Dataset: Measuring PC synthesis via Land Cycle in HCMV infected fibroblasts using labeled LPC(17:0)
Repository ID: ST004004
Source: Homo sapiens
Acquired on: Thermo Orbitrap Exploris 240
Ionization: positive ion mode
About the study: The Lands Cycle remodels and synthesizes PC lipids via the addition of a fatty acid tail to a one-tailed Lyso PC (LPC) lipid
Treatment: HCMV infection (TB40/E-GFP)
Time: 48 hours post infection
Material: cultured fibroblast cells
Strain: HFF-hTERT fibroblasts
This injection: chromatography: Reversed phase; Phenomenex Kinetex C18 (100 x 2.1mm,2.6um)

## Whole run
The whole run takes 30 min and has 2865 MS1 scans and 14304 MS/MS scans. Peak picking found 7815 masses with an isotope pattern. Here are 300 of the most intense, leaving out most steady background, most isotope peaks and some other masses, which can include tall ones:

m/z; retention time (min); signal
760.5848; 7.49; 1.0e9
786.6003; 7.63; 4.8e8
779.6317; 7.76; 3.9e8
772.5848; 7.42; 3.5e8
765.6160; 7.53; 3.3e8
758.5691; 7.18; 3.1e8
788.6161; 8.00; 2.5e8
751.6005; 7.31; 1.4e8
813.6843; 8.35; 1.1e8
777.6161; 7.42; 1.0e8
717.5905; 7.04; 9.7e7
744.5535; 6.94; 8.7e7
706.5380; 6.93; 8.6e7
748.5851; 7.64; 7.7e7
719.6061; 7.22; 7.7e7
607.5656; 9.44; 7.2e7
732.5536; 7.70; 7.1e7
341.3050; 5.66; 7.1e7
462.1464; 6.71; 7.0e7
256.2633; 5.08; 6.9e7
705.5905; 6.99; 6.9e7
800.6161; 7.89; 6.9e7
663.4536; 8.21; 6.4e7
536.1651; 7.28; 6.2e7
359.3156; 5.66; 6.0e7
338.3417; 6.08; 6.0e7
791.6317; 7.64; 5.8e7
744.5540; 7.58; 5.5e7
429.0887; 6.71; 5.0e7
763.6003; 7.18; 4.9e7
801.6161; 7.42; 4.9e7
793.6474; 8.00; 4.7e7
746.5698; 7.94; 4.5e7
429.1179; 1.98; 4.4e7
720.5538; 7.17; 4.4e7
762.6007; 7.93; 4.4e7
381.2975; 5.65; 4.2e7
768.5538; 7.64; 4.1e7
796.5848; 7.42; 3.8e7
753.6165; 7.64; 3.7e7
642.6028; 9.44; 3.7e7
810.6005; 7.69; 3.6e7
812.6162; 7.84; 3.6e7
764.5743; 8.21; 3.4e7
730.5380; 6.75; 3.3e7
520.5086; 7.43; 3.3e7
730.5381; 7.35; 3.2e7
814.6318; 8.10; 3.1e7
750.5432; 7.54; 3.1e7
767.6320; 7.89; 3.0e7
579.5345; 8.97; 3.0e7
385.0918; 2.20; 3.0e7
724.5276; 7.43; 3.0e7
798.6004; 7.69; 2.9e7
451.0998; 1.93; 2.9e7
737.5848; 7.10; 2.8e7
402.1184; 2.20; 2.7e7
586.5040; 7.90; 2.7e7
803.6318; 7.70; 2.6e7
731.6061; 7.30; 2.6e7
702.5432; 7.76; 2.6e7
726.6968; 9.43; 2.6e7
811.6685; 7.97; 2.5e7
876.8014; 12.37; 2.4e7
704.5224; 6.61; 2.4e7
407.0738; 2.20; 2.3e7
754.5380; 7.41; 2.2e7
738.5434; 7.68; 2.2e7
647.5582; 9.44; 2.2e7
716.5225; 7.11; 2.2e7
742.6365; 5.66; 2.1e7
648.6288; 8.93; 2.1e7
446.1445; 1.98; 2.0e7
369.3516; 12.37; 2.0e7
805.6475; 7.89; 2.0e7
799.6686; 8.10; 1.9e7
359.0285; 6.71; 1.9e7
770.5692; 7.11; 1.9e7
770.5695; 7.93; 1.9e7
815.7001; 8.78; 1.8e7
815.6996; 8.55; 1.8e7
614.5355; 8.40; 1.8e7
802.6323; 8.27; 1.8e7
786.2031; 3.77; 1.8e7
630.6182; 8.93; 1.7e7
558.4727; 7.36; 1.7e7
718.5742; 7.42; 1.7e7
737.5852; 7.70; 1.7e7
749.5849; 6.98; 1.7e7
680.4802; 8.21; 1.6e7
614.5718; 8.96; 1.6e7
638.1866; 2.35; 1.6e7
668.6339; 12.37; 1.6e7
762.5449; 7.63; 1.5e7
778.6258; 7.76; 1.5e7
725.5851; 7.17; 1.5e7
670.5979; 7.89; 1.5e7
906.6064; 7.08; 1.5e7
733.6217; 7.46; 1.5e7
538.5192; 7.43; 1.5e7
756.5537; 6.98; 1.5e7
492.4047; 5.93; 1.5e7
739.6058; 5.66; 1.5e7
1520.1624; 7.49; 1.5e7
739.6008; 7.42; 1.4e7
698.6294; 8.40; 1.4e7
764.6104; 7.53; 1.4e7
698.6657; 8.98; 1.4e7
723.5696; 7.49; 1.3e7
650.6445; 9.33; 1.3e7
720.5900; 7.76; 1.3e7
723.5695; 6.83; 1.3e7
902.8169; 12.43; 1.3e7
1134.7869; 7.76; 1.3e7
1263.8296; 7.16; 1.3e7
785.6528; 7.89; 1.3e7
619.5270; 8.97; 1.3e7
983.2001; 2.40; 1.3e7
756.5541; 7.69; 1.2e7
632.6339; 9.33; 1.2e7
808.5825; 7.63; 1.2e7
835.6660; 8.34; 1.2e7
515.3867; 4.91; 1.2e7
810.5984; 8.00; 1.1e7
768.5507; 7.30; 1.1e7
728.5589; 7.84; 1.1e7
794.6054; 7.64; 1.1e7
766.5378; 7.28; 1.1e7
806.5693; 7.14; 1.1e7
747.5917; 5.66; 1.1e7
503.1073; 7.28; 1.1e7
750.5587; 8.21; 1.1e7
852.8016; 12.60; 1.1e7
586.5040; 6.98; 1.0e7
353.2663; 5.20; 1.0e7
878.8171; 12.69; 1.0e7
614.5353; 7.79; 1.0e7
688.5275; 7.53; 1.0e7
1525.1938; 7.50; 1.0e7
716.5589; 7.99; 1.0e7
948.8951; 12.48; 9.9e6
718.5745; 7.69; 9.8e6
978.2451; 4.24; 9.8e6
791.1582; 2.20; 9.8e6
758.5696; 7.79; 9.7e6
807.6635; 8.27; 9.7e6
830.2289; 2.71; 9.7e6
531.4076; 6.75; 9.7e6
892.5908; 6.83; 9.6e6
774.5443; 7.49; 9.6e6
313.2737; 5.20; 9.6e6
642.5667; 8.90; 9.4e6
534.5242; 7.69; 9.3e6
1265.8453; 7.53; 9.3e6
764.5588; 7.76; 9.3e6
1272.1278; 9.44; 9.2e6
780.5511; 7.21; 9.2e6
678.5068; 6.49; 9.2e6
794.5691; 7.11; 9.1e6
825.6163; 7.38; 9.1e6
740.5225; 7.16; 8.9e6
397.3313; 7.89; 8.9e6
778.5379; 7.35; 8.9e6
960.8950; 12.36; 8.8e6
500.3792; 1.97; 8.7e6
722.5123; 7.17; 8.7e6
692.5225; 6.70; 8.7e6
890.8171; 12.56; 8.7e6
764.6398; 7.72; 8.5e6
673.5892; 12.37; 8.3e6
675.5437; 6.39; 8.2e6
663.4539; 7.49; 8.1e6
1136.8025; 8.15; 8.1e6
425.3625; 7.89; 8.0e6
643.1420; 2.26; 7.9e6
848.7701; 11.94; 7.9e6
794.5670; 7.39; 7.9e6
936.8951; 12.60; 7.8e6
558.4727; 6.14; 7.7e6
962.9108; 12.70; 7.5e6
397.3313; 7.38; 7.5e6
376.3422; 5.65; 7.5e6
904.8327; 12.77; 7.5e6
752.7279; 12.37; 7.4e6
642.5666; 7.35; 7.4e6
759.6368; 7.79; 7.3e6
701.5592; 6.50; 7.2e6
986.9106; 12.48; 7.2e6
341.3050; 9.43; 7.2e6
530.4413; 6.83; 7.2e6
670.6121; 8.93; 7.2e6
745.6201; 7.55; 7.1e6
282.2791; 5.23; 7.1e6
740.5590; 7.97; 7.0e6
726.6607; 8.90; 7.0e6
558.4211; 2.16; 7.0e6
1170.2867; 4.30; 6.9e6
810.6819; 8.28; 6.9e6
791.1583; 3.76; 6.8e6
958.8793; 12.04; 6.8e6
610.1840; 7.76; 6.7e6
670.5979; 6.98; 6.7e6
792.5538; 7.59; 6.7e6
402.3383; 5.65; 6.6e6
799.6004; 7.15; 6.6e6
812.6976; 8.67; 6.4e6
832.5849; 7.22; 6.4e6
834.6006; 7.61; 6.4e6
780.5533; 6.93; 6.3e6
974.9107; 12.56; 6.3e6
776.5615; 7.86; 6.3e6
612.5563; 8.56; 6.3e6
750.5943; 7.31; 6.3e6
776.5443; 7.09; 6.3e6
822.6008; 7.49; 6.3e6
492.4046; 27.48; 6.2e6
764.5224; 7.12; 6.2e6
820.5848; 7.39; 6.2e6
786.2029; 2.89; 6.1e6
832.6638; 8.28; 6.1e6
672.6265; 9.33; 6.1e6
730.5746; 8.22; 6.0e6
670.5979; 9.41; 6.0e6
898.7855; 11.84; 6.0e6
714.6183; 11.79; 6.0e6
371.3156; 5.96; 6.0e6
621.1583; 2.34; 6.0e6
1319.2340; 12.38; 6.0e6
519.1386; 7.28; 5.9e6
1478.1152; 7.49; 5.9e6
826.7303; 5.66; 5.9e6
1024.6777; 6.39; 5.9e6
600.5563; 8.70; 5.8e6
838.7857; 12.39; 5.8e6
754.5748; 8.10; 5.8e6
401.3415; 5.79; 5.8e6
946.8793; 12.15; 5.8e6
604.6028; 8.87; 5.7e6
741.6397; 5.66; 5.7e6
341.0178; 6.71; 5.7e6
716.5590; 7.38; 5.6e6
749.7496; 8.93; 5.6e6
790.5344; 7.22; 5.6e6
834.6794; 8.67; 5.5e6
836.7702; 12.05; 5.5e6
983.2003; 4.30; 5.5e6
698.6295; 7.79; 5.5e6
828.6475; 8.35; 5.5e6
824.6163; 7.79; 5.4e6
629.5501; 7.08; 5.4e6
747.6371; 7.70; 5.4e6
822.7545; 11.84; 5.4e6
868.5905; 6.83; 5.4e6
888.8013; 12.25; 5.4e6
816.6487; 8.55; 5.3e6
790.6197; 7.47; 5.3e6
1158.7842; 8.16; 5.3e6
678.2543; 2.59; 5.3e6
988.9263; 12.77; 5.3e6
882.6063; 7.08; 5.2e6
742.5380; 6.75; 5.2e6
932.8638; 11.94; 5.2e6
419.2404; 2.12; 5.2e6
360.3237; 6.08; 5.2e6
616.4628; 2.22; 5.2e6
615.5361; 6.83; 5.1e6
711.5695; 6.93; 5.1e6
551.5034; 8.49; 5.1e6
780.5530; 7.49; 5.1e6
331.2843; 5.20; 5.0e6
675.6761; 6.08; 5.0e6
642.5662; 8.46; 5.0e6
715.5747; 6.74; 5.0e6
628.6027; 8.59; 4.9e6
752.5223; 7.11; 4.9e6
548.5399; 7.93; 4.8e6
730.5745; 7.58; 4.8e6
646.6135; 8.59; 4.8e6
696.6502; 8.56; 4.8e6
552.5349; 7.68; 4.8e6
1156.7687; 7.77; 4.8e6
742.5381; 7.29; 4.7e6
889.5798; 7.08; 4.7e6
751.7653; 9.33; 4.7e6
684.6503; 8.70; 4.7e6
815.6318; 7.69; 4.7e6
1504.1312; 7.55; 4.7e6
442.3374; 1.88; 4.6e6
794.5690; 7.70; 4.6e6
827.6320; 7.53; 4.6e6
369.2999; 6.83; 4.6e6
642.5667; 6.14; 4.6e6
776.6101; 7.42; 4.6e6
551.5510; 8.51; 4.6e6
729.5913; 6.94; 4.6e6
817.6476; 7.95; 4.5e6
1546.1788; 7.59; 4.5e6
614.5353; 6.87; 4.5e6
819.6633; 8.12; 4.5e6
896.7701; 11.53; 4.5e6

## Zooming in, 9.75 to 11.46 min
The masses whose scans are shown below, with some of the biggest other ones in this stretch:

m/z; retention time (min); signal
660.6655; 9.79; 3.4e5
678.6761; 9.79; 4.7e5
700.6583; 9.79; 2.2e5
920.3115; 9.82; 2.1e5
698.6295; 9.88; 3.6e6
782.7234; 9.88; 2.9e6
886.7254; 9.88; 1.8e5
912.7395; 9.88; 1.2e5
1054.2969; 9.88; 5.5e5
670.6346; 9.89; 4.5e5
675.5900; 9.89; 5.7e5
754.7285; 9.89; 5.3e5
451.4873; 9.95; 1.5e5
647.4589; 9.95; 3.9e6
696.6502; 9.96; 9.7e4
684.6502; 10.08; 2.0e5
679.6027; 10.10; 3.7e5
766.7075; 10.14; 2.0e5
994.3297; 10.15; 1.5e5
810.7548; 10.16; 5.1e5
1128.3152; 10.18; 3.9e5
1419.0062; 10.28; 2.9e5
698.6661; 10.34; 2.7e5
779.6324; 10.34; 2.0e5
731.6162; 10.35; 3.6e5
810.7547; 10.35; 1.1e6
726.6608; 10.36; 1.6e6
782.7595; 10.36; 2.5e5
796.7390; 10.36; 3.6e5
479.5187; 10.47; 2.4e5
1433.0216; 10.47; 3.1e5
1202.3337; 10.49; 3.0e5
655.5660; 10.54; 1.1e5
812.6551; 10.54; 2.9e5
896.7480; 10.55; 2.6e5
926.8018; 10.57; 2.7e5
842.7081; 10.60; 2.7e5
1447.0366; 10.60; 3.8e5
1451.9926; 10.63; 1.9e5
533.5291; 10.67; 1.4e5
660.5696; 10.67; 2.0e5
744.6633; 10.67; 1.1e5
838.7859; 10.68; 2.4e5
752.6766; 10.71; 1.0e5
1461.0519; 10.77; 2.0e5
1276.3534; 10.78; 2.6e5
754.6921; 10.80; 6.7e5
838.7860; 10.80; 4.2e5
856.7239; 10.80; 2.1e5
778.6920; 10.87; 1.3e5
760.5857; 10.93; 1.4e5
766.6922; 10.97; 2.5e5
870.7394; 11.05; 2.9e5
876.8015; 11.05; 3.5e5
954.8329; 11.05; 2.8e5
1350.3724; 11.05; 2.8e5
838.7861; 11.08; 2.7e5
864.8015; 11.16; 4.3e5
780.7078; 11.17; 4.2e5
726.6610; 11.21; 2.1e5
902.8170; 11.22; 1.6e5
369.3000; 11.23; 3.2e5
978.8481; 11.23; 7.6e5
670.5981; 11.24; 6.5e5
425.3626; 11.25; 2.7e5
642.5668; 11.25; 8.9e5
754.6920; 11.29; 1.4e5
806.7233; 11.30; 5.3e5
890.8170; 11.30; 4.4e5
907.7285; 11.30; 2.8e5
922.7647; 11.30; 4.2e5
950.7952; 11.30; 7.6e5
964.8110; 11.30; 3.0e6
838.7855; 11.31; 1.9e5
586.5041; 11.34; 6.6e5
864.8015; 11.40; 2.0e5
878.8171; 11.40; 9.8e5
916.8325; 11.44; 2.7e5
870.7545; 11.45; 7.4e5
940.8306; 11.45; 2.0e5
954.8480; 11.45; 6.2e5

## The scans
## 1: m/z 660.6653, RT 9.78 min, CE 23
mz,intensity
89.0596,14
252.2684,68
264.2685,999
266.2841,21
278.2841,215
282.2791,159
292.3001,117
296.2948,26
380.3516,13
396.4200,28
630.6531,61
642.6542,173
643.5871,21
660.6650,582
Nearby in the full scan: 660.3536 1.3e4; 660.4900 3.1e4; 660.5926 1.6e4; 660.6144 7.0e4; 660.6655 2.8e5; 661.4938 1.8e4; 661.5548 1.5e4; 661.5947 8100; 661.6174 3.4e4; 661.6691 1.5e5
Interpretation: Ion formula C44H86NO2+; adduct and structure open. Class: Sphingolipids.
Peak assignments:
  m/z 252.2684 C17H34N+
  m/z 264.2685 C18H34N+
  m/z 278.2841 C19H36N+
  m/z 282.2791 C18H36NO+
  m/z 292.3001 C20H38N+
  m/z 630.6531 C43H84NO+ loss of CH2O
  m/z 642.6542 C44H84NO+ loss of H2O
  m/z 660.6650 precursor

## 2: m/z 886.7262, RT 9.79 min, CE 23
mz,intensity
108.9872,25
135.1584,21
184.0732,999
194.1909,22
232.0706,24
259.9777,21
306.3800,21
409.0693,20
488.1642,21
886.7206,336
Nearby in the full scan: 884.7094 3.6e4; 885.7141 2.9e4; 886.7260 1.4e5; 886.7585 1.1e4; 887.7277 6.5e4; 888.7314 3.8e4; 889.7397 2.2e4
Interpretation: [M+H]+ of PC 43:1, C51H100NO8P (rule-based lipid annotation). Sum composition; the individual chains are not resolved.
Peak assignments:
  m/z 184.0732 C5H15NO4P+
  m/z 886.7206 precursor

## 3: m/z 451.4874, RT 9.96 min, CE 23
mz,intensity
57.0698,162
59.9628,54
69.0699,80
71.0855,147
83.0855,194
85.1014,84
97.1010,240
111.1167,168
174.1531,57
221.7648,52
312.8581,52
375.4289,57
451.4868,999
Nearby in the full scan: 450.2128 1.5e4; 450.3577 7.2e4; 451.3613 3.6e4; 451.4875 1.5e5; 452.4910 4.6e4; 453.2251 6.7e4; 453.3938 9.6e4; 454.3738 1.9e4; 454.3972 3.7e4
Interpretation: C31H63O+; most likely C31H62O as [M+H]+. No structure assigned.
Peak assignments:
  m/z 57.0698 C4H9+
  m/z 69.0699 C5H9+
  m/z 71.0855 C5H11+
  m/z 83.0855 C6H11+
  m/z 85.1014 C6H13+
  m/z 97.1010 C7H13+
  m/z 111.1167 C8H15+
  m/z 451.4868 precursor
Structure candidates for C31H62O [M+H]+, most likely first:
  hentriacontan-6-one, CCCCCCCCCCCCCCCCCCCCCCCCCC(=O)CCCCC: 6%
  hentriacontan-8-one, CCCCCCCCCCCCCCCCCCCCCCCC(=O)CCCCCCC: 5%
  other: 89%

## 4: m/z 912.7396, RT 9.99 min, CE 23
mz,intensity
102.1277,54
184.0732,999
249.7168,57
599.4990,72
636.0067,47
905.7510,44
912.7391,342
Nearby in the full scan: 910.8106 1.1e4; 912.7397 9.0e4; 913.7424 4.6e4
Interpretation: Formula only (level 4): ion C53H103NO8P+; adduct uncertain.
Peak assignments:
  m/z 102.1277 C6H16N+
  m/z 184.0732 C5H15NO4P+
  m/z 912.7391 precursor

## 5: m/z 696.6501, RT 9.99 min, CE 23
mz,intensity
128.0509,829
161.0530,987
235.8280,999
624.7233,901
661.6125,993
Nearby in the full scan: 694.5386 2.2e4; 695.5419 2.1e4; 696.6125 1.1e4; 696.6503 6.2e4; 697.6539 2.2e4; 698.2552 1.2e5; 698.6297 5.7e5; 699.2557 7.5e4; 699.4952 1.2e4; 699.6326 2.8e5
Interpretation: Best ion formula, uncertain: C43H86NO5+. Much of the strong signal is not assigned to this ion.

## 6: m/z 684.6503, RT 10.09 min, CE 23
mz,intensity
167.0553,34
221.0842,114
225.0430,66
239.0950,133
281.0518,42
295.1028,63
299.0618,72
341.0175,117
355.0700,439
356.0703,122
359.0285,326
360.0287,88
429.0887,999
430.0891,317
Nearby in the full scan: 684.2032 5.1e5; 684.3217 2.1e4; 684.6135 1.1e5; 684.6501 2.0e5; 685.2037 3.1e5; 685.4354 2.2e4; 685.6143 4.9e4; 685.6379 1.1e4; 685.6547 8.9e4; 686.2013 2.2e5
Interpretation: Best ion formula, uncertain: C42H86NO5+. This spectrum alone may not be enough to confirm it. Much of the strong signal is not assigned to this ion. The spectrum may be mixed.

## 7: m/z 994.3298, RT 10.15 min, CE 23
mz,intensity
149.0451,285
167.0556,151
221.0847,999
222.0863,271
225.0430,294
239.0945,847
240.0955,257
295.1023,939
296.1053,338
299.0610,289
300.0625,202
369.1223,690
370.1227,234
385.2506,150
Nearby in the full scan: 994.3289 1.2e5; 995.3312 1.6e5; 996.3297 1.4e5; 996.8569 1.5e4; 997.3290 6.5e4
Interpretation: Reads as siloxane background ion.

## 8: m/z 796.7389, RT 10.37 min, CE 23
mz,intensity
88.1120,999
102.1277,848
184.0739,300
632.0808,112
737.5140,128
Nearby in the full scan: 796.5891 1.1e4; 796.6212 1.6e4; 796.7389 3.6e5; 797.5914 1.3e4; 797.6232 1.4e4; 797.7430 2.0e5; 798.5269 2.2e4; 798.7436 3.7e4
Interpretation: Ion formula C49H98NO6+; adduct and structure open.

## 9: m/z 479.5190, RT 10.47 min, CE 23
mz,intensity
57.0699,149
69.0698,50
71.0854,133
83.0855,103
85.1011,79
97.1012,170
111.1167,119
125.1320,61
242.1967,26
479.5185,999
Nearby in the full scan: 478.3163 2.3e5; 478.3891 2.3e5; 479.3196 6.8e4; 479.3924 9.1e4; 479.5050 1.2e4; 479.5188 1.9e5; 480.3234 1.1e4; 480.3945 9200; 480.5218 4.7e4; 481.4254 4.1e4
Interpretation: C33H67O+; most likely C33H66O as [M+H]+. No structure assigned.
Peak assignments:
  m/z 57.0699 C4H9+
  m/z 69.0698 C5H9+
  m/z 71.0854 C5H11+
  m/z 83.0855 C6H11+
  m/z 85.1011 C6H13+
  m/z 97.1012 C7H13+
  m/z 111.1167 C8H15+
  m/z 125.1320 C9H17+
  m/z 479.5185 precursor

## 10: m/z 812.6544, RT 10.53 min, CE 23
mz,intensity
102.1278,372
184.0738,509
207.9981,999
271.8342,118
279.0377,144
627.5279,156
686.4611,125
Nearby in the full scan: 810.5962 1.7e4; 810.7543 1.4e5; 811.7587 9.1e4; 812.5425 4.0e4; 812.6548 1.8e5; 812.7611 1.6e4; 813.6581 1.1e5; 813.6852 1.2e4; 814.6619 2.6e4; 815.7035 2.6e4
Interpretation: Precursor ion composition C47H91NO7P+; no structure assigned.
Peak assignments:
  m/z 102.1278 C6H16N+
  m/z 184.0738 C5H15NO4P+

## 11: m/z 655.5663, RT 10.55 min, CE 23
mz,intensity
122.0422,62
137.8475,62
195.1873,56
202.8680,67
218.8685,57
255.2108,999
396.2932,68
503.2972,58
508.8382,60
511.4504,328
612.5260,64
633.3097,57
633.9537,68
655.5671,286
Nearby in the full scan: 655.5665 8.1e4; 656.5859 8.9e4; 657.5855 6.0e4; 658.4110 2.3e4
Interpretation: Ranked ion formulas (unconfirmed): C43H75O4+ 0.18.

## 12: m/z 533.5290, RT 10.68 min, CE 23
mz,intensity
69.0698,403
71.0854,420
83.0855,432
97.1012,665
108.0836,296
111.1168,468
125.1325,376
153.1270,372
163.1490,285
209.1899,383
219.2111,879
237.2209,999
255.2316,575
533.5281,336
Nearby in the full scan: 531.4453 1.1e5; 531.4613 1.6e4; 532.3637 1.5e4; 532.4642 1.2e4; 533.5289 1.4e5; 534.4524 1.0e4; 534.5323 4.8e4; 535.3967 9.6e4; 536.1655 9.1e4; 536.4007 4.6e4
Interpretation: Best ion formula, uncertain: C36H69O2+.
Peak assignments:
  m/z 69.0698 C5H9+
  m/z 71.0854 C5H11+
  m/z 83.0855 C6H11+
  m/z 97.1012 C7H13+
  m/z 111.1168 C8H15+
  m/z 125.1325 C9H17+
  m/z 153.1270 C10H17O+
  m/z 163.1490 C12H19+
  m/z 209.1899 C14H25O+
  m/z 219.2111 C16H27+
  m/z 237.2209 C16H29O+
  m/z 255.2316 C16H31O2+
  m/z 533.5281 precursor

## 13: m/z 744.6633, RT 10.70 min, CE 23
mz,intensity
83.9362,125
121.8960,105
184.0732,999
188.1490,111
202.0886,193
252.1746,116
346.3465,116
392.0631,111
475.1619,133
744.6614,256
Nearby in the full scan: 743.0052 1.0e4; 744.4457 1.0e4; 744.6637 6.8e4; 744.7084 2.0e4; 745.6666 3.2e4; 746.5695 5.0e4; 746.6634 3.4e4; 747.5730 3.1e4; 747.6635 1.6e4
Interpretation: Ranked ion formulas (unconfirmed): C45H91ClNO4+ 0.17; C44H91NO5P+ 0.14.

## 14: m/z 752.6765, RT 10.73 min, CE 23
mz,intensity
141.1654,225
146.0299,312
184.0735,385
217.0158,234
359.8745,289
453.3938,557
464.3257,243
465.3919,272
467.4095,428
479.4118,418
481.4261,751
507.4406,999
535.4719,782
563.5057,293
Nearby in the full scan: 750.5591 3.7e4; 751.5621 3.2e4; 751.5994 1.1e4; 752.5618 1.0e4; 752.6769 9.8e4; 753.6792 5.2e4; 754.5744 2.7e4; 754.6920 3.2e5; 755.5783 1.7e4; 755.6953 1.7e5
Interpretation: The ion is best explained as C46H90NO6+.
Peak assignments:
  m/z 453.3938 C28H53O4+
  m/z 467.4095 C29H55O4+
  m/z 481.4261 C30H57O4+
  m/z 507.4406 C32H59O4+
  m/z 535.4719 C34H63O4+

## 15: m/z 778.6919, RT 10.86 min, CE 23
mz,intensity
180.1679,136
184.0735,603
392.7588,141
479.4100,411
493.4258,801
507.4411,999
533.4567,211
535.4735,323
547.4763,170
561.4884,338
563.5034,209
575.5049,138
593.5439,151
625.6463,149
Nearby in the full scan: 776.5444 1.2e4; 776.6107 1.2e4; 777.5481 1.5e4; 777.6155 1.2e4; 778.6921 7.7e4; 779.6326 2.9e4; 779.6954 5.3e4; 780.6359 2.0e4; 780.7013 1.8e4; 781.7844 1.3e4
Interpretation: Lipid: TG 45:2 (C48H88O6, [M+NH4]+).
Peak assignments:
  m/z 479.4100 C30H55O4+
  m/z 493.4258 C31H57O4+
  m/z 507.4411 C32H59O4+
  m/z 533.4567 C34H61O4+
  m/z 561.4884 C36H65O4+
  m/z 563.5034 C36H67O4+
  m/z 575.5049 C37H67O4+

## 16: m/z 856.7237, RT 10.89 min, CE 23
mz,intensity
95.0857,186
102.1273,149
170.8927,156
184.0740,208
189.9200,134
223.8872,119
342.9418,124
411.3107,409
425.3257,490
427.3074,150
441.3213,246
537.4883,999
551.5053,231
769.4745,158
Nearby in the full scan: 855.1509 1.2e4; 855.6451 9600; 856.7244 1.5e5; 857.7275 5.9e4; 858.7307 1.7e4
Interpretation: Unknown.

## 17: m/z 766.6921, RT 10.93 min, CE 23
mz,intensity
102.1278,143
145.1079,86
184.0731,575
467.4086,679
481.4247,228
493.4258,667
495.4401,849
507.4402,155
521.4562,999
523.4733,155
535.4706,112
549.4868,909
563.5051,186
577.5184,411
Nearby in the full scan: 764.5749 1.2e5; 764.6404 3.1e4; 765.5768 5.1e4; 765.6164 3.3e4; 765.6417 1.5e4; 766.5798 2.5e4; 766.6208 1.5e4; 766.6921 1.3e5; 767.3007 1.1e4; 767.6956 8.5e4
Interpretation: The ion is best explained as C47H92NO6+.
Peak assignments:
  m/z 102.1278 C6H16N+
  m/z 467.4086 C29H55O4+
  m/z 481.4247 C30H57O4+
  m/z 493.4258 C31H57O4+
  m/z 495.4401 C31H59O4+
  m/z 507.4402 C32H59O4+
  m/z 521.4562 C33H61O4+
  m/z 523.4733 C33H63O4+
  m/z 535.4706 C34H63O4+
  m/z 549.4868 C35H65O4+
  m/z 577.5184 C37H69O4+ loss of C10H23NO2

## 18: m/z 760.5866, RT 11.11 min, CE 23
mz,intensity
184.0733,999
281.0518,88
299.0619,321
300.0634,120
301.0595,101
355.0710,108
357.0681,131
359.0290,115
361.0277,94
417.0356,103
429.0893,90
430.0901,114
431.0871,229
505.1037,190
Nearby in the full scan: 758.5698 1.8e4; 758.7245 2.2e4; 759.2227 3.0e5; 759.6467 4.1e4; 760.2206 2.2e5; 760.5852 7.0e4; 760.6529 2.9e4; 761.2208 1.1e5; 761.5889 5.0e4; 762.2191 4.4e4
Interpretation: C42H83NO8P+; most likely C42H82NO8P as [M+H]+. No structure assigned. The spectrum may be mixed.

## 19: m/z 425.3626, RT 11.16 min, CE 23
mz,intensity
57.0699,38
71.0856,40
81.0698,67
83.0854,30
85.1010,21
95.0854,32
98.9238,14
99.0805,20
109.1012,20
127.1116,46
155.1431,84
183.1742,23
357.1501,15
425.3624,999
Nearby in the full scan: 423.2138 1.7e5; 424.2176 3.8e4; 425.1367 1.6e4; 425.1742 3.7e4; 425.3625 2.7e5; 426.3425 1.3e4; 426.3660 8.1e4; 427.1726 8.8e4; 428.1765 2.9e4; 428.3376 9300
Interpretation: Ion formula C26H49O4+; adduct and structure open.
Peak assignments:
  m/z 57.0699 C4H9+
  m/z 71.0856 C5H11+
  m/z 81.0698 C6H9+
  m/z 83.0854 C6H11+
  m/z 85.1010 C6H13+
  m/z 95.0854 C7H11+
  m/z 99.0805 C6H11O+
  m/z 109.1012 C8H13+
  m/z 127.1116 C8H15O+
  m/z 155.1431 C10H19O+
  m/z 183.1742 C12H23O+
  m/z 425.3624 precursor

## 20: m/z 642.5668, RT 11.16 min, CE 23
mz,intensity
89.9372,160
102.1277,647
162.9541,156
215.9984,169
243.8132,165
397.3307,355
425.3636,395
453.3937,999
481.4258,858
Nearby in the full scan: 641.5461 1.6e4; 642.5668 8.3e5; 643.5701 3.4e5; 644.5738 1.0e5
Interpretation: Ion formula C38H76NO6+; adduct and structure open. Class: Glycerolipids.
Peak assignments:
  m/z 397.3307 C24H45O4+
  m/z 425.3636 C26H49O4+
  m/z 453.3937 C28H53O4+ loss of C10H23NO2
  m/z 481.4258 C30H57O4+ loss of C8H19NO2

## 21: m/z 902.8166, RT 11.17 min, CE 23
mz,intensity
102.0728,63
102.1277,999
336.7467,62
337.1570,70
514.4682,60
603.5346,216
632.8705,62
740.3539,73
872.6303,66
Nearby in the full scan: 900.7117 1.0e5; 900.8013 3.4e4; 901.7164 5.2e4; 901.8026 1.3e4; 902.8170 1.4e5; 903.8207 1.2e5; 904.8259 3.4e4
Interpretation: Ion formula C57H108NO6+; adduct and structure open. Class: Glycerolipids.
Peak assignments:
  m/z 603.5346 C39H71O4+

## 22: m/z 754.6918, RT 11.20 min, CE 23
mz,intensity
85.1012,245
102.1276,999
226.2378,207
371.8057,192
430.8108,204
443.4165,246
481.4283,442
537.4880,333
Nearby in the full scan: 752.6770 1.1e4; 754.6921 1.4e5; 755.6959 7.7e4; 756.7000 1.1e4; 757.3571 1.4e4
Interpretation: Ion formula C46H92NO6+; adduct and structure open. Class: Glycerolipids.
Peak assignments:
  m/z 85.1012 C6H13+
  m/z 537.4880 C34H65O4+

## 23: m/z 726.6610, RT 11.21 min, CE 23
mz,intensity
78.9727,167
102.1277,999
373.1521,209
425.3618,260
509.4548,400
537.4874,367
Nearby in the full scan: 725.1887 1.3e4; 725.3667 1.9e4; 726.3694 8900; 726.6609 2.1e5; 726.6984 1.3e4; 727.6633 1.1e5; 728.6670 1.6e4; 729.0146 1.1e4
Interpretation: Ion formula C44H88NO6+; adduct and structure open. Class: Glycerolipids.
Peak assignments:
  m/z 425.3618 C26H49O4+
  m/z 509.4548 C32H61O4+
  m/z 537.4874 C34H65O4+ loss of C10H23NO2

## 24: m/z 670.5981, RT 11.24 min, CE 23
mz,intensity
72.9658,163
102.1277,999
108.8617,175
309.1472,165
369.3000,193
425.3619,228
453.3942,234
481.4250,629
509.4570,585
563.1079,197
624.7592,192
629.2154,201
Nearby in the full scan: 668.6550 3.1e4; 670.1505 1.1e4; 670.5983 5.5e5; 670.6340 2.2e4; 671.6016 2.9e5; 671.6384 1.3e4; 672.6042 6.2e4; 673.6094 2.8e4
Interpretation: Ion formula C40H80NO6+; adduct and structure open.
Peak assignments:
  m/z 369.3000 C22H41O4+
  m/z 425.3619 C26H49O4+
  m/z 453.3942 C28H53O4+
  m/z 481.4250 C30H57O4+ loss of C10H23NO2
  m/z 509.4570 C32H61O4+ loss of C8H19NO2

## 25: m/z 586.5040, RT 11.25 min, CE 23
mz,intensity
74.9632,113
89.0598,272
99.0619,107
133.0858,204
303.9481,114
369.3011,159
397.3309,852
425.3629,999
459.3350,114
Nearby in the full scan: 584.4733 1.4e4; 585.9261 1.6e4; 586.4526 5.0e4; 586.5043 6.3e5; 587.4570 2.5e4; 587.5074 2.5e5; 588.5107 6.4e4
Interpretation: Best ion formula, uncertain: C34H68NO6+.
Peak assignments:
  m/z 397.3309 C24H45O4+ loss of C10H23NO2
  m/z 425.3629 C26H49O4+ loss of C8H19NO2

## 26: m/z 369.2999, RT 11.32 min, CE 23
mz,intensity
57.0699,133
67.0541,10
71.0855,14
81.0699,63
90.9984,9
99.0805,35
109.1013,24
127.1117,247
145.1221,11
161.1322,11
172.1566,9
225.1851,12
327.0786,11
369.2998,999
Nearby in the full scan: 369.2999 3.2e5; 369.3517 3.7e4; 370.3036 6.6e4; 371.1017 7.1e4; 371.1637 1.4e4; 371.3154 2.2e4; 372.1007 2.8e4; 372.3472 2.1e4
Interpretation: Ion formula C22H41O4+; adduct and structure open. Class: Fatty Acyls.
Peak assignments:
  m/z 57.0699 C4H9+
  m/z 67.0541 C5H7+
  m/z 71.0855 C5H11+
  m/z 81.0699 C6H9+
  m/z 99.0805 C6H11O+
  m/z 109.1013 C8H13+
  m/z 127.1117 C8H15O+
  m/z 145.1221 C8H17O2+
  m/z 161.1322 C12H17+
  m/z 225.1851 C14H25O2+ loss of C8H16O2
  m/z 369.2998 precursor

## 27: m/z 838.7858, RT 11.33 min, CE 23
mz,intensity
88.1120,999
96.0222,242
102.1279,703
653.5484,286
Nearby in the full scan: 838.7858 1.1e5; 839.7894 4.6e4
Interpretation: Ion formula C52H104NO6+; adduct and structure open. Class: Glycerolipids.

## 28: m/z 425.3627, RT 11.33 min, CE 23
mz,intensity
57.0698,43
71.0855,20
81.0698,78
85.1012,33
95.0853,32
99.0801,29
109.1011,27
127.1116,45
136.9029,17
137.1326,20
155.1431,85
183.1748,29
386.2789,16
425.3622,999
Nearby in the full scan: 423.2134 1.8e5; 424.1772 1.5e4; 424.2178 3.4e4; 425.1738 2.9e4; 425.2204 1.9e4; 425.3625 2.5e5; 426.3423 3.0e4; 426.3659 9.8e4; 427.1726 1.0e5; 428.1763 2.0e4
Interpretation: Ion formula C26H49O4+; adduct and structure open.
Peak assignments:
  m/z 57.0698 C4H9+
  m/z 71.0855 C5H11+
  m/z 81.0698 C6H9+
  m/z 85.1012 C6H13+
  m/z 95.0853 C7H11+
  m/z 99.0801 C6H11O+
  m/z 109.1011 C8H13+
  m/z 127.1116 C8H15O+
  m/z 137.1326 C10H17+
  m/z 155.1431 C10H19O+
  m/z 183.1748 C12H23O+
  m/z 425.3622 precursor

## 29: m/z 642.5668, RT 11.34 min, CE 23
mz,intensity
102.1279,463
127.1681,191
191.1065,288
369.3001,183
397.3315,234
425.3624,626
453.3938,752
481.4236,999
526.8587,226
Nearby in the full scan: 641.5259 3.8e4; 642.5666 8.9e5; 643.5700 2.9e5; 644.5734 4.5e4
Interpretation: Ion formula C38H76NO6+; adduct and structure open. Class: Glycerolipids.
Peak assignments:
  m/z 191.1065 C12H15O2+
  m/z 369.3001 C22H41O4+
  m/z 397.3315 C24H45O4+
  m/z 425.3624 C26H49O4+
  m/z 453.3938 C28H53O4+ loss of C10H23NO2
  m/z 481.4236 C30H57O4+ loss of C8H19NO2

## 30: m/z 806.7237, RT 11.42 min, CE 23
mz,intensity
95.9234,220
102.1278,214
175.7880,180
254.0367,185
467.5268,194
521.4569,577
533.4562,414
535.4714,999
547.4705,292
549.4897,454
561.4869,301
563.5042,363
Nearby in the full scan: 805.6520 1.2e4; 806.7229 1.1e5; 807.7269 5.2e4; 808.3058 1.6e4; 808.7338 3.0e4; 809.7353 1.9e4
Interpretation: Ion formula C50H96NO6+; adduct and structure open.
Peak assignments:
  m/z 521.4569 C33H61O4+
  m/z 533.4562 C34H61O4+
  m/z 535.4714 C34H63O4+
  m/z 547.4705 C35H63O4+
  m/z 561.4869 C36H65O4+
  m/z 563.5042 C36H67O4+

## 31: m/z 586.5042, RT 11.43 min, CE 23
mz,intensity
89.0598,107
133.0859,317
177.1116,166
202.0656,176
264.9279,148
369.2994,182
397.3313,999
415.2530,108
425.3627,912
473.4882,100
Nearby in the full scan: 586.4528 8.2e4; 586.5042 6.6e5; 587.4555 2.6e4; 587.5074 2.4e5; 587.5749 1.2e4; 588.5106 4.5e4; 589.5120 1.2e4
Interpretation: Best ion formula, uncertain: C34H68NO6+.
Peak assignments:
  m/z 369.2994 C22H41O4+
  m/z 397.3313 C24H45O4+ loss of C10H23NO2
  m/z 425.3627 C26H49O4+ loss of C8H19NO2

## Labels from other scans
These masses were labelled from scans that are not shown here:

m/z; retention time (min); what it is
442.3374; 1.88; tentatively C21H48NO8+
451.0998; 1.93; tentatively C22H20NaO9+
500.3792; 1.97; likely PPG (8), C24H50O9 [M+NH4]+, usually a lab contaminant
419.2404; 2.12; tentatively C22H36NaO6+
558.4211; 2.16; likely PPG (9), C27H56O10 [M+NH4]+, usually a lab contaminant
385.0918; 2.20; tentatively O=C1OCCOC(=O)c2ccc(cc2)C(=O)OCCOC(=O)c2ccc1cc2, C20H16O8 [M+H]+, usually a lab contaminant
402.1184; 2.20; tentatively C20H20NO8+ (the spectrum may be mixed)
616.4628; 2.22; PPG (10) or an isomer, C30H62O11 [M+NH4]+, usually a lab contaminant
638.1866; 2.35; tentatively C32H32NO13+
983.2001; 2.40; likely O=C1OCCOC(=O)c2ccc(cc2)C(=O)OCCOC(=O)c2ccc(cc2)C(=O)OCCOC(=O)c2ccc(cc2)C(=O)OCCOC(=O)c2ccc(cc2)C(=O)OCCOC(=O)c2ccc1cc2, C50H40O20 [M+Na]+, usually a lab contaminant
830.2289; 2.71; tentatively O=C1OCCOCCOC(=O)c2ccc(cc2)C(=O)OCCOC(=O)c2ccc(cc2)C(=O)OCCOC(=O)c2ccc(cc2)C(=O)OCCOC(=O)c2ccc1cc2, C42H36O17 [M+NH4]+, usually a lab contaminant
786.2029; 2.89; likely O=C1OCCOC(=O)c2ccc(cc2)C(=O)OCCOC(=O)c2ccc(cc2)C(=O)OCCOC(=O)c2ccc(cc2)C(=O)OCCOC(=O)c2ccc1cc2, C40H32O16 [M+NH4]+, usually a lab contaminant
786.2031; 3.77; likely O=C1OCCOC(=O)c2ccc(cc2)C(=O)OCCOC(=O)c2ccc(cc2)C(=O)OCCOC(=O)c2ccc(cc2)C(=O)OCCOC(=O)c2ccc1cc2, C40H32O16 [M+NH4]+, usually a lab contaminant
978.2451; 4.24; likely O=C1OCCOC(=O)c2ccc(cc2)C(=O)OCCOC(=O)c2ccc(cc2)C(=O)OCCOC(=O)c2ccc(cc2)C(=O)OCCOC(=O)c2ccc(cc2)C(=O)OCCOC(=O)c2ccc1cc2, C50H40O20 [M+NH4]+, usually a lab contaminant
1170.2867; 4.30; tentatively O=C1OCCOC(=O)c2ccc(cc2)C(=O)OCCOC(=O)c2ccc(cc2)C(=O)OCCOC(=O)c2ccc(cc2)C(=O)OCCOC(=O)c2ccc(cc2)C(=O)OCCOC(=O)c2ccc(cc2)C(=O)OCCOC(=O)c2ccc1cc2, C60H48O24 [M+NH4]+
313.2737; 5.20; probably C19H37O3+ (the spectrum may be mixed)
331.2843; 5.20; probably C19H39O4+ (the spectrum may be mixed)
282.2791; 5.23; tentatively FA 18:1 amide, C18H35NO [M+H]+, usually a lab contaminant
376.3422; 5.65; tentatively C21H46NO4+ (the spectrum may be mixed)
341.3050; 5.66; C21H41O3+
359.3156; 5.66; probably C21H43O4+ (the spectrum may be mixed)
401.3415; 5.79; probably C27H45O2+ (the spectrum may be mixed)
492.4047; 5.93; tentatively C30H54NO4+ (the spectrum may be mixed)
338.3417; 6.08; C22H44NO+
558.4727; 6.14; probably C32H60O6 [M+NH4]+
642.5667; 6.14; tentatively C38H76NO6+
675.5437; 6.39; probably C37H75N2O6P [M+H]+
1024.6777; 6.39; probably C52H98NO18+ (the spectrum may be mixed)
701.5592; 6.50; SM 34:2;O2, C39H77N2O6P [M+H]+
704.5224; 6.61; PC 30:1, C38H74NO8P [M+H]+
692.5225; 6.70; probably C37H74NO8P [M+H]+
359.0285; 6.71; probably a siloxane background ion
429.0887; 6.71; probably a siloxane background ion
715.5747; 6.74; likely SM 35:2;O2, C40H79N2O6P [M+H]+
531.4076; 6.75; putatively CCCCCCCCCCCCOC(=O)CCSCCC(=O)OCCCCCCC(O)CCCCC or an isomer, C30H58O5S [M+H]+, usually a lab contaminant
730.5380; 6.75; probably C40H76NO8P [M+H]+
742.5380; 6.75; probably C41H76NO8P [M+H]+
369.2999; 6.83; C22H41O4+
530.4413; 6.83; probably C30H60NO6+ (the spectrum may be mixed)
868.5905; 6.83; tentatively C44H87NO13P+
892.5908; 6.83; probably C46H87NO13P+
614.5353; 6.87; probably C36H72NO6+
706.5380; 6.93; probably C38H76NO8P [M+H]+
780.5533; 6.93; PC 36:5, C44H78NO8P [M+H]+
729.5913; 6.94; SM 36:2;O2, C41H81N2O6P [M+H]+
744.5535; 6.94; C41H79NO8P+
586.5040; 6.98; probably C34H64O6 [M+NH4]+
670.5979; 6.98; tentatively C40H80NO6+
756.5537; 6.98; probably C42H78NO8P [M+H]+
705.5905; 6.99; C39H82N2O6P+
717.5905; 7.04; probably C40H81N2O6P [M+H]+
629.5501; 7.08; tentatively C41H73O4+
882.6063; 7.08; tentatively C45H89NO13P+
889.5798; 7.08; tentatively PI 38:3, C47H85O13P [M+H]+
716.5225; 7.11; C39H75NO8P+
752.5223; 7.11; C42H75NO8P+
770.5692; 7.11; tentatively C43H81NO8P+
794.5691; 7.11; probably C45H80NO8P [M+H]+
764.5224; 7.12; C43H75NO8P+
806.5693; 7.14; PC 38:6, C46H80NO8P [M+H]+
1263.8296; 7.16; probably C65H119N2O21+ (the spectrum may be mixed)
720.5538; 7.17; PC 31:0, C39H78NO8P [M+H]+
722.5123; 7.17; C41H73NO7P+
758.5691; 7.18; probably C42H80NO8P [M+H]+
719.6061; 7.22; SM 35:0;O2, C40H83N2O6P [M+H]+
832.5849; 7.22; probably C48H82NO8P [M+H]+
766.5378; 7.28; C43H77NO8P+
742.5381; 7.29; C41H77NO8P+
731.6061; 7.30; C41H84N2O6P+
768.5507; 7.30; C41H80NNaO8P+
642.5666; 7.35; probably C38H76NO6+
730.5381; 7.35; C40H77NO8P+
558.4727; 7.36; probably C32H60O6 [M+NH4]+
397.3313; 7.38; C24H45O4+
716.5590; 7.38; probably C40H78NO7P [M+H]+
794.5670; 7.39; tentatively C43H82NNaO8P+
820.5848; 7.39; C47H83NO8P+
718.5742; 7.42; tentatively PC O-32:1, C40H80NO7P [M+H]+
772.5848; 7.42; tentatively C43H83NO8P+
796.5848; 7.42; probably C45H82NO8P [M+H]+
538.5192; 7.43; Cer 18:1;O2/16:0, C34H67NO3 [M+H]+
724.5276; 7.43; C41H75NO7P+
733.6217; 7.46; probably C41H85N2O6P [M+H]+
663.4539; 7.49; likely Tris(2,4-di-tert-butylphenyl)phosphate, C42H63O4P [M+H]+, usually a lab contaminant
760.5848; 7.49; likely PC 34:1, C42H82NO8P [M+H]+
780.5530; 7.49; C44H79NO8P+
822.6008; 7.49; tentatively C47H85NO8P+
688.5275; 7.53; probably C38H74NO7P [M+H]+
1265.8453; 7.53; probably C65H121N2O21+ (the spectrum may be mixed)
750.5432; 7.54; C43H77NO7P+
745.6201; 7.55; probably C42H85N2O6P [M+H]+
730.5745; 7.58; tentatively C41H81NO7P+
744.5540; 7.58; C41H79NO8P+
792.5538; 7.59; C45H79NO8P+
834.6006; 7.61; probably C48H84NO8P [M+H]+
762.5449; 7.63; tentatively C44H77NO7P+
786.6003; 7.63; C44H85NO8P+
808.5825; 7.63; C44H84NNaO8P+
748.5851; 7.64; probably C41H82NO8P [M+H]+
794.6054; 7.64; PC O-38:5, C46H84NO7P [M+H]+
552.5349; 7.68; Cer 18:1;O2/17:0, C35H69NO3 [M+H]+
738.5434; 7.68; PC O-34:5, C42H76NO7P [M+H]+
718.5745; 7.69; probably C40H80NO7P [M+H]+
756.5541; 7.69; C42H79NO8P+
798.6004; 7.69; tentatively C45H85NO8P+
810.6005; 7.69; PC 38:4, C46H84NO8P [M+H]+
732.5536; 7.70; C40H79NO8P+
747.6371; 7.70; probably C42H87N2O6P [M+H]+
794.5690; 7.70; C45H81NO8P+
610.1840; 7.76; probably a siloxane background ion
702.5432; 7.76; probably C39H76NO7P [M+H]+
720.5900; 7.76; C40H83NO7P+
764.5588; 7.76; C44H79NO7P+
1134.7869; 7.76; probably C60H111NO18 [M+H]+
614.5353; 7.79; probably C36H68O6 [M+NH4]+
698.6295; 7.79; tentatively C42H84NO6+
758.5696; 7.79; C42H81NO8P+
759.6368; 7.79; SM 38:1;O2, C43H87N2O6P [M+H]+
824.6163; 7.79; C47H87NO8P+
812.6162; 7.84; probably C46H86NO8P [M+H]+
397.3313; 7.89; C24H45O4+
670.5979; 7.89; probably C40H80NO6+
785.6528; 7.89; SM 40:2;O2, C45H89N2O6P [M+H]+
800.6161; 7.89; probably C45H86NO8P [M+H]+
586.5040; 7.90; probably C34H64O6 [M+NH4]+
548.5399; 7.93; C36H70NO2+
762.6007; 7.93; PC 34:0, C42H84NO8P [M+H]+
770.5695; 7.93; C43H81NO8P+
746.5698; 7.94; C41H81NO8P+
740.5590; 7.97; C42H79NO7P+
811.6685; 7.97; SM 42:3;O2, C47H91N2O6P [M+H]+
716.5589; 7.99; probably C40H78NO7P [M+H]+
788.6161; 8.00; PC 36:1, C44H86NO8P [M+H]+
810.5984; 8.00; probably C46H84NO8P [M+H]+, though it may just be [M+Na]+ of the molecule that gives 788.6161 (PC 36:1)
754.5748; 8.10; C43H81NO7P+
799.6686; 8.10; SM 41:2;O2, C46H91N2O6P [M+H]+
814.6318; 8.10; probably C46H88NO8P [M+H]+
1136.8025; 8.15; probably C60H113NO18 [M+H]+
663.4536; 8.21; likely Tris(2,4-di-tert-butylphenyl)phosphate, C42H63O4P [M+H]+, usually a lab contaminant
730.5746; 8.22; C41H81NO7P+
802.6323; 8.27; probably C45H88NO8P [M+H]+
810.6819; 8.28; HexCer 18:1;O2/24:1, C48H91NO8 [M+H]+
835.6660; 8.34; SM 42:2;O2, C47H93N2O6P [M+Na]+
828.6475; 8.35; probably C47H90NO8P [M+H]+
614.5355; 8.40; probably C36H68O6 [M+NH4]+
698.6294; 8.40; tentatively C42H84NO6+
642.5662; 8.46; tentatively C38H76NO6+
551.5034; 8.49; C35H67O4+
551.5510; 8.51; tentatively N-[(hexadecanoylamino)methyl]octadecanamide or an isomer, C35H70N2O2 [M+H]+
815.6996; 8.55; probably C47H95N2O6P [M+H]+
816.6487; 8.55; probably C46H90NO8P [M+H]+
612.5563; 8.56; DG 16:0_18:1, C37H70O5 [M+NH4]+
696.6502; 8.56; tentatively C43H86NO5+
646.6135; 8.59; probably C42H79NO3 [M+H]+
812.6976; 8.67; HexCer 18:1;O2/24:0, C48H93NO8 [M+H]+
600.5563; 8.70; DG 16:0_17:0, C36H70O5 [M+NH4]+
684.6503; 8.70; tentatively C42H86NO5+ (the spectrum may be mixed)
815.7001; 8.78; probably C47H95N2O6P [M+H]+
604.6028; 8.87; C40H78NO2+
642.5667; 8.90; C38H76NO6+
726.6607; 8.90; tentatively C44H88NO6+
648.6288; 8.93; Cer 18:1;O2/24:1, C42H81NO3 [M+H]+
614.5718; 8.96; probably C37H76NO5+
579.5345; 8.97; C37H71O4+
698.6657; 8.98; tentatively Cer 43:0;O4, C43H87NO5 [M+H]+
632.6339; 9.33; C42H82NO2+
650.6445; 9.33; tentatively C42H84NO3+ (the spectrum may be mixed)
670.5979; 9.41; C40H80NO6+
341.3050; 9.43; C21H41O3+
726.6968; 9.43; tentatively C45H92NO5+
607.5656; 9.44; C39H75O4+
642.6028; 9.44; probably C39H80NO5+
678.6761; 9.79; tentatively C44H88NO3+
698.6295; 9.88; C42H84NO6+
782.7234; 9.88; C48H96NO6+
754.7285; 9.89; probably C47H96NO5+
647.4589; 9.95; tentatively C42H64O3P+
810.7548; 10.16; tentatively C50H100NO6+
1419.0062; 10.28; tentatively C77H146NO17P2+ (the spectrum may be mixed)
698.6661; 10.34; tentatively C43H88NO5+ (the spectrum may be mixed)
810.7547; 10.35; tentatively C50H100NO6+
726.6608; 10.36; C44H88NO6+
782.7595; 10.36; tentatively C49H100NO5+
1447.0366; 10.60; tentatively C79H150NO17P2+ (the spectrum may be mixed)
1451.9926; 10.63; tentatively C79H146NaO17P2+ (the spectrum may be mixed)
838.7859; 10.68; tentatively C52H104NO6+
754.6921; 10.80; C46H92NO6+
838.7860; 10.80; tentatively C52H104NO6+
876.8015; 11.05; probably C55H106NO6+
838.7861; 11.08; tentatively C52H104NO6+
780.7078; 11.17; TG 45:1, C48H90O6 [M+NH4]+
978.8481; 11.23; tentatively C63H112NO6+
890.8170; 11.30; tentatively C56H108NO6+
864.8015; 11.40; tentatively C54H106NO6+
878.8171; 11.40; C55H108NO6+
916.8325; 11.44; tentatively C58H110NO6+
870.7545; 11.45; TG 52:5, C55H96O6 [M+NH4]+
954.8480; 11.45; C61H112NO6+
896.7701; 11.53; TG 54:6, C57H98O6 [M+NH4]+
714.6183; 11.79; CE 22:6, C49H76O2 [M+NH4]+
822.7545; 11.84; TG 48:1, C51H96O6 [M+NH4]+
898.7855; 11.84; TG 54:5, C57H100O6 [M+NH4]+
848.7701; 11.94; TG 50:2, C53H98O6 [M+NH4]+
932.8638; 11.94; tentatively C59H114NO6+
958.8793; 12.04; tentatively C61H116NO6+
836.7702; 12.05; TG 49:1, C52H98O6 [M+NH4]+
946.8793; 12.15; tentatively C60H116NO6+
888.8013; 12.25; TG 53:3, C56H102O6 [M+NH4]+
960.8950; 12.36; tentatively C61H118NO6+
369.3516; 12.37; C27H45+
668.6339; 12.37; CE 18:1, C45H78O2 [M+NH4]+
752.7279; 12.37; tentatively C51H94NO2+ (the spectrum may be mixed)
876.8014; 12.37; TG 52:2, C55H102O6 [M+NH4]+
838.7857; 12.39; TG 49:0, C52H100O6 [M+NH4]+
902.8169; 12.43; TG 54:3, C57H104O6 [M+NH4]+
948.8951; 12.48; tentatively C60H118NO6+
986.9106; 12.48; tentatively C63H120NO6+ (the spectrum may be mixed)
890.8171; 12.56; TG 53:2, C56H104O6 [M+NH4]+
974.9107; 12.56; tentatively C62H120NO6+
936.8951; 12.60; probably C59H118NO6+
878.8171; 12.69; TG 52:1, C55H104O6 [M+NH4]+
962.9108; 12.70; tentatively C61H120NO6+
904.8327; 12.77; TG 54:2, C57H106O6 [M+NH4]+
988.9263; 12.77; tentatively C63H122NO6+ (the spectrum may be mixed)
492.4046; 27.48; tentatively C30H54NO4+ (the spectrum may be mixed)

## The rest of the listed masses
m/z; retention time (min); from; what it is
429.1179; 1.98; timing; probably [M+H]+ of the molecule that gives 451.0998 (tentatively C22H20O9)
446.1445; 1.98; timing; probably [M+NH4]+ of the molecule that gives 451.0998 (tentatively C22H20O9)
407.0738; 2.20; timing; probably [M+Na]+ of the molecule that gives 385.0918 (C20H16O8), usually a lab contaminant
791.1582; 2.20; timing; probably [2M+Na]+ of the molecule that gives 385.0918 (C20H16O8), usually a lab contaminant
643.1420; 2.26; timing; probably [M+Na]+ of the molecule that gives 638.1866 (tentatively C32H28O13)
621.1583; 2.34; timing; probably [M+H]+ of the molecule that gives 638.1866 (tentatively C32H28O13)
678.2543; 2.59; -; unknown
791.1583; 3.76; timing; probably [M+Na]+ of the molecule that gives 786.2031 (C40H32O16), usually a lab contaminant
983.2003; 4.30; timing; probably [M+Na]+ of the molecule that gives 978.2451 (C50H40O20), usually a lab contaminant
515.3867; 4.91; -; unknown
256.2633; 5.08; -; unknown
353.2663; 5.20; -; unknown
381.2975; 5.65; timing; probably [M+Na]+ of the molecule that gives 359.3156 (C21H42O4)
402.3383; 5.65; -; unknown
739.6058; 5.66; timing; probably [2M+Na]+ of the molecule that gives 359.3156 (C21H42O4)
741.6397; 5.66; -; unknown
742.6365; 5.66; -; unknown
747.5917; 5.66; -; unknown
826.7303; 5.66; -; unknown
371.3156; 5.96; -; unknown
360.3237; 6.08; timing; probably [M+Na]+ of the molecule that gives 338.3417 (C22H43NO)
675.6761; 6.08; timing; probably [2M+H]+ of the molecule that gives 338.3417 (C22H43NO)
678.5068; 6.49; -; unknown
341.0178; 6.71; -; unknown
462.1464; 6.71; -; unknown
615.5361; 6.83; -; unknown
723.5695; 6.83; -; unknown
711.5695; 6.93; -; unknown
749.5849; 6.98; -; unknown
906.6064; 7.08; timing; probably [M+NH4]+ of the molecule that gives 889.5798 (tentatively PI 38:3)
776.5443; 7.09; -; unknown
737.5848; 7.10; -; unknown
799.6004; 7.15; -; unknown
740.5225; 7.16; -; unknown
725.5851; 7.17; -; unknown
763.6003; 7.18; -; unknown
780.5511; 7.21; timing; probably [M+Na]+ of the molecule that gives 758.5691 (C42H80NO8P)
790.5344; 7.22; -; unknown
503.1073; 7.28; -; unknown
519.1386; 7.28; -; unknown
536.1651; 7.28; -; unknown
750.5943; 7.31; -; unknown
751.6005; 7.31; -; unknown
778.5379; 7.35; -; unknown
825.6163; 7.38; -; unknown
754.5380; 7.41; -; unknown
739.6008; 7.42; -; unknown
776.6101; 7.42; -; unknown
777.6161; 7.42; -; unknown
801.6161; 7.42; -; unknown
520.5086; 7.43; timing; probably [M+H-H2O]+ of the molecule that gives 538.5192 (Cer 18:1;O2/16:0)
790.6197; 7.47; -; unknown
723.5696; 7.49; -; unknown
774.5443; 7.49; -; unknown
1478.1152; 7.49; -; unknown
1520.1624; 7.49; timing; probably [2M+H]+ of the molecule that gives 760.5848 (likely PC 34:1)
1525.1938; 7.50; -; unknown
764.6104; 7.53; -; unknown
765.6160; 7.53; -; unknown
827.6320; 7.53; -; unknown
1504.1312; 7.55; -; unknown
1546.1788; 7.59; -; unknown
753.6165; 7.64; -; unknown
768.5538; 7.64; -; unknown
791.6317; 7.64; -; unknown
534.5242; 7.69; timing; probably [M+H-H2O]+ of the molecule that gives 552.5349 (Cer 18:1;O2/17:0)
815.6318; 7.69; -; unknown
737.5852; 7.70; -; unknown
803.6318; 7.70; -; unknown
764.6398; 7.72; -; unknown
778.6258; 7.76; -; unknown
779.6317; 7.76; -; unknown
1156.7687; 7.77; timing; probably [M+Na]+ of the molecule that gives 1134.7869 (C60H111NO18)
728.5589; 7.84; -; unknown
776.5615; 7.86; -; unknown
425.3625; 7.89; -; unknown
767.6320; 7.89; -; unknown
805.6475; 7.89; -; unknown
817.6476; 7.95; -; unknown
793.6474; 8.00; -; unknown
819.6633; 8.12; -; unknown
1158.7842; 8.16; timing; probably [M+Na]+ of the molecule that gives 1136.8025 (C60H113NO18)
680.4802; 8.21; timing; probably [M+NH4]+ of the molecule that gives 663.4536 (likely Tris(2,4-di-tert-butylphenyl)phosphate), usually a lab contaminant
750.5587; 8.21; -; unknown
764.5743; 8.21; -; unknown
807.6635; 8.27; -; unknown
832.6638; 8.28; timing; probably [M+Na]+ of the molecule that gives 810.6819 (HexCer 18:1;O2/24:1)
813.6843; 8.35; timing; probably [M+H]+ of the molecule that gives 835.6660 (SM 42:2;O2)
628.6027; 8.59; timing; probably [M+H-H2O]+ of the molecule that gives 646.6135 (C42H79NO3)
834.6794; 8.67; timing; probably [M+Na]+ of the molecule that gives 812.6976 (HexCer 18:1;O2/24:0)
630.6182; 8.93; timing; probably [M+H-H2O]+ of the molecule that gives 648.6288 (Cer 18:1;O2/24:1)
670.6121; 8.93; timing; probably [M+Na]+ of the molecule that gives 648.6288 (Cer 18:1;O2/24:1)
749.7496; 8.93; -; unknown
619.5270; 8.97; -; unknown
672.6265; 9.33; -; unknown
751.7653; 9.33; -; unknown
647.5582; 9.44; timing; probably [M+Na]+ of the molecule that gives 642.6028 (C39H76O5)
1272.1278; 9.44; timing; probably [2M+Na]+ of the molecule that gives 642.6028 (C39H76O5)
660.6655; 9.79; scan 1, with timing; probably [M+H-H2O]+ of the molecule that gives 678.6761 (tentatively C44H87NO3)
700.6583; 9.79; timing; probably [M+Na]+ of the molecule that gives 678.6761 (tentatively C44H87NO3)
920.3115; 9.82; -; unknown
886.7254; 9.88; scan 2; PC 43:1, C51H100NO8P [M+H]+
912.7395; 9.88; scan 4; C53H103NO8P+
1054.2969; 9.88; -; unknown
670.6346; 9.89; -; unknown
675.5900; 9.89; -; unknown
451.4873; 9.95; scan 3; probably C31H62O [M+H]+
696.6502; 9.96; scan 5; tentatively C43H86NO5+ (the spectrum may be mixed)
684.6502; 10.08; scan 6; tentatively C42H86NO5+ (the spectrum may be mixed)
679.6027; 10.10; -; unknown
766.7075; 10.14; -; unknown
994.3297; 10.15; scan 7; probably a siloxane background ion
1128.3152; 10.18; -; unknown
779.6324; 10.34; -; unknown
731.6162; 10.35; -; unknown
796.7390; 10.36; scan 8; C49H98NO6+
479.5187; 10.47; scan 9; probably C33H66O [M+H]+
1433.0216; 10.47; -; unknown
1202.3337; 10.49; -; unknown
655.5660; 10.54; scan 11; unknown
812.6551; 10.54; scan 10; C47H91NO7P+
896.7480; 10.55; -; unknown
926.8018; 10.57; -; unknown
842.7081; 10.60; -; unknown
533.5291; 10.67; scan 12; tentatively C36H69O2+
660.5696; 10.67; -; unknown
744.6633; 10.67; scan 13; unknown
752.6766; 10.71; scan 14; C46H90NO6+
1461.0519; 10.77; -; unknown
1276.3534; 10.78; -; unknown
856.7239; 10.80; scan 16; unknown
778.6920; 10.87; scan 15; TG 45:2, C48H88O6 [M+NH4]+
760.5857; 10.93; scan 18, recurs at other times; probably C42H82NO8P [M+H]+ (the spectrum may be mixed) (perhaps background, or a peak's tail)
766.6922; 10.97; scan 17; C47H92NO6+
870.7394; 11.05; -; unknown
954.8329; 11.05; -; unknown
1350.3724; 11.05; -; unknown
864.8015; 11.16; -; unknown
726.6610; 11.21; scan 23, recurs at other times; C44H88NO6+ (perhaps background, or a peak's tail)
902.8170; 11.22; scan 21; C57H108NO6+
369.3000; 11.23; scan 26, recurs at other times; C22H41O4+ (perhaps background, or a peak's tail)
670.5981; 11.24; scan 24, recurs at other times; C40H80NO6+ (perhaps background, or a peak's tail)
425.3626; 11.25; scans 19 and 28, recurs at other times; C26H49O4+ (perhaps background, or a peak's tail)
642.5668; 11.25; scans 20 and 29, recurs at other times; C38H76NO6+ (perhaps background, or a peak's tail)
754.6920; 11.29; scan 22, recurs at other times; C46H92NO6+ (perhaps background, or a peak's tail)
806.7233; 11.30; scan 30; C50H96NO6+
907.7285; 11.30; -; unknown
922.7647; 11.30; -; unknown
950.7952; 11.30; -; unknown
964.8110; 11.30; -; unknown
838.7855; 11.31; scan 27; C52H104NO6+
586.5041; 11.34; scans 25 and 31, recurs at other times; tentatively C34H68NO6+ (perhaps background, or a peak's tail)
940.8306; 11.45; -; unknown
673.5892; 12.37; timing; probably [M+Na]+ of the molecule that gives 668.6339 (CE 18:1)
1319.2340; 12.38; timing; probably [2M+NH4]+ of the molecule that gives 668.6339 (CE 18:1)
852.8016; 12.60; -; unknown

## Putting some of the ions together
- At 1.93 min, 3 masses probably come from one molecule, C22H20O9: 451.0998 [M+Na]+, 429.1179 [M+H]+ and 446.1445 [M+NH4]+.
- At 2.20 min, 3 masses probably come from one molecule, tentatively O=C1OCCOC(=O)c2ccc(cc2)C(=O)OCCOC(=O)c2ccc1cc2 (C20H16O8), usually a lab contaminant: 385.0918 [M+H]+, 407.0738 [M+Na]+ and 791.1582 [2M+Na]+.
- At 2.35 min, 3 masses probably come from one molecule, C32H28O13: 638.1866 [M+NH4]+, 621.1583 [M+H]+ and 643.1420 [M+Na]+.
- At 3.77 min, 2 masses probably come from one molecule, likely O=C1OCCOC(=O)c2ccc(cc2)C(=O)OCCOC(=O)c2ccc(cc2)C(=O)OCCOC(=O)c2ccc(cc2)C(=O)OCCOC(=O)c2ccc1cc2 (C40H32O16), usually a lab contaminant: 786.2031 [M+NH4]+ and 791.1583 [M+Na]+.
- At 4.24 min, 2 masses probably come from one molecule, likely O=C1OCCOC(=O)c2ccc(cc2)C(=O)OCCOC(=O)c2ccc(cc2)C(=O)OCCOC(=O)c2ccc(cc2)C(=O)OCCOC(=O)c2ccc(cc2)C(=O)OCCOC(=O)c2ccc1cc2 (C50H40O20), usually a lab contaminant: 978.2451 [M+NH4]+ and 983.2003 [M+Na]+.
- At 5.66 min, 3 masses probably come from one molecule, C21H42O4: 359.3156 [M+H]+, 381.2975 [M+Na]+ and 739.6058 [2M+Na]+.
- At 6.08 min, 3 masses probably come from one molecule, C22H43NO: 338.3417 [M+H]+, 360.3237 [M+Na]+ and 675.6761 [2M+H]+.
- At 7.08 min, 2 masses probably come from one molecule, tentatively PI 38:3 (C47H85O13P): 889.5798 [M+H]+ and 906.6064 [M+NH4]+.
- At 7.18 min, 2 masses probably come from one molecule, C42H80NO8P: 758.5691 [M+H]+ and 780.5511 [M+Na]+.
- At 7.43 min, 2 masses probably come from one molecule, Cer 18:1;O2/16:0 (C34H67NO3): 538.5192 [M+H]+ and 520.5086 [M+H-H2O]+.
- At 7.49 min, 2 masses probably come from one molecule, likely PC 34:1 (C42H82NO8P): 760.5848 [M+H]+ and 1520.1624 [2M+H]+.
- At 7.68 min, 2 masses probably come from one molecule, Cer 18:1;O2/17:0 (C35H69NO3): 552.5349 [M+H]+ and 534.5242 [M+H-H2O]+.
- At 7.76 min, 2 masses probably come from one molecule, C60H111NO18: 1134.7869 [M+H]+ and 1156.7687 [M+Na]+.
- At 8.15 min, 2 masses probably come from one molecule, C60H113NO18: 1136.8025 [M+H]+ and 1158.7842 [M+Na]+.
- At 8.21 min, 2 masses probably come from one molecule, likely Tris(2,4-di-tert-butylphenyl)phosphate (C42H63O4P), usually a lab contaminant: 663.4536 [M+H]+ and 680.4802 [M+NH4]+.
- At 8.28 min, 2 masses probably come from one molecule, HexCer 18:1;O2/24:1 (C48H91NO8): 810.6819 [M+H]+ and 832.6638 [M+Na]+.
- At 8.34 min, 2 masses probably come from one molecule, SM 42:2;O2 (C47H93N2O6P): 835.6660 [M+Na]+ and 813.6843 [M+H]+.
- At 8.59 min, 2 masses probably come from one molecule, C42H79NO3: 646.6135 [M+H]+ and 628.6027 [M+H-H2O]+.
- At 8.67 min, 2 masses probably come from one molecule, HexCer 18:1;O2/24:0 (C48H93NO8): 812.6976 [M+H]+ and 834.6794 [M+Na]+.
- At 8.93 min, 3 masses probably come from one molecule, Cer 18:1;O2/24:1 (C42H81NO3): 648.6288 [M+H]+, 670.6121 [M+Na]+ and 630.6182 [M+H-H2O]+.
- At 9.44 min, 3 masses probably come from one molecule, C39H76O5: 642.6028 [M+NH4]+, 647.5582 [M+Na]+ and 1272.1278 [2M+Na]+.
- At 9.79 min, 3 masses probably come from one molecule, C44H87NO3: 678.6761 [M+H]+, 700.6583 [M+Na]+ and 660.6655 [M+H-H2O]+.
- At 12.37 min, 3 masses probably come from one molecule, CE 18:1 (C45H78O2): 668.6339 [M+NH4]+, 673.5892 [M+Na]+ and 1319.2340 [2M+NH4]+.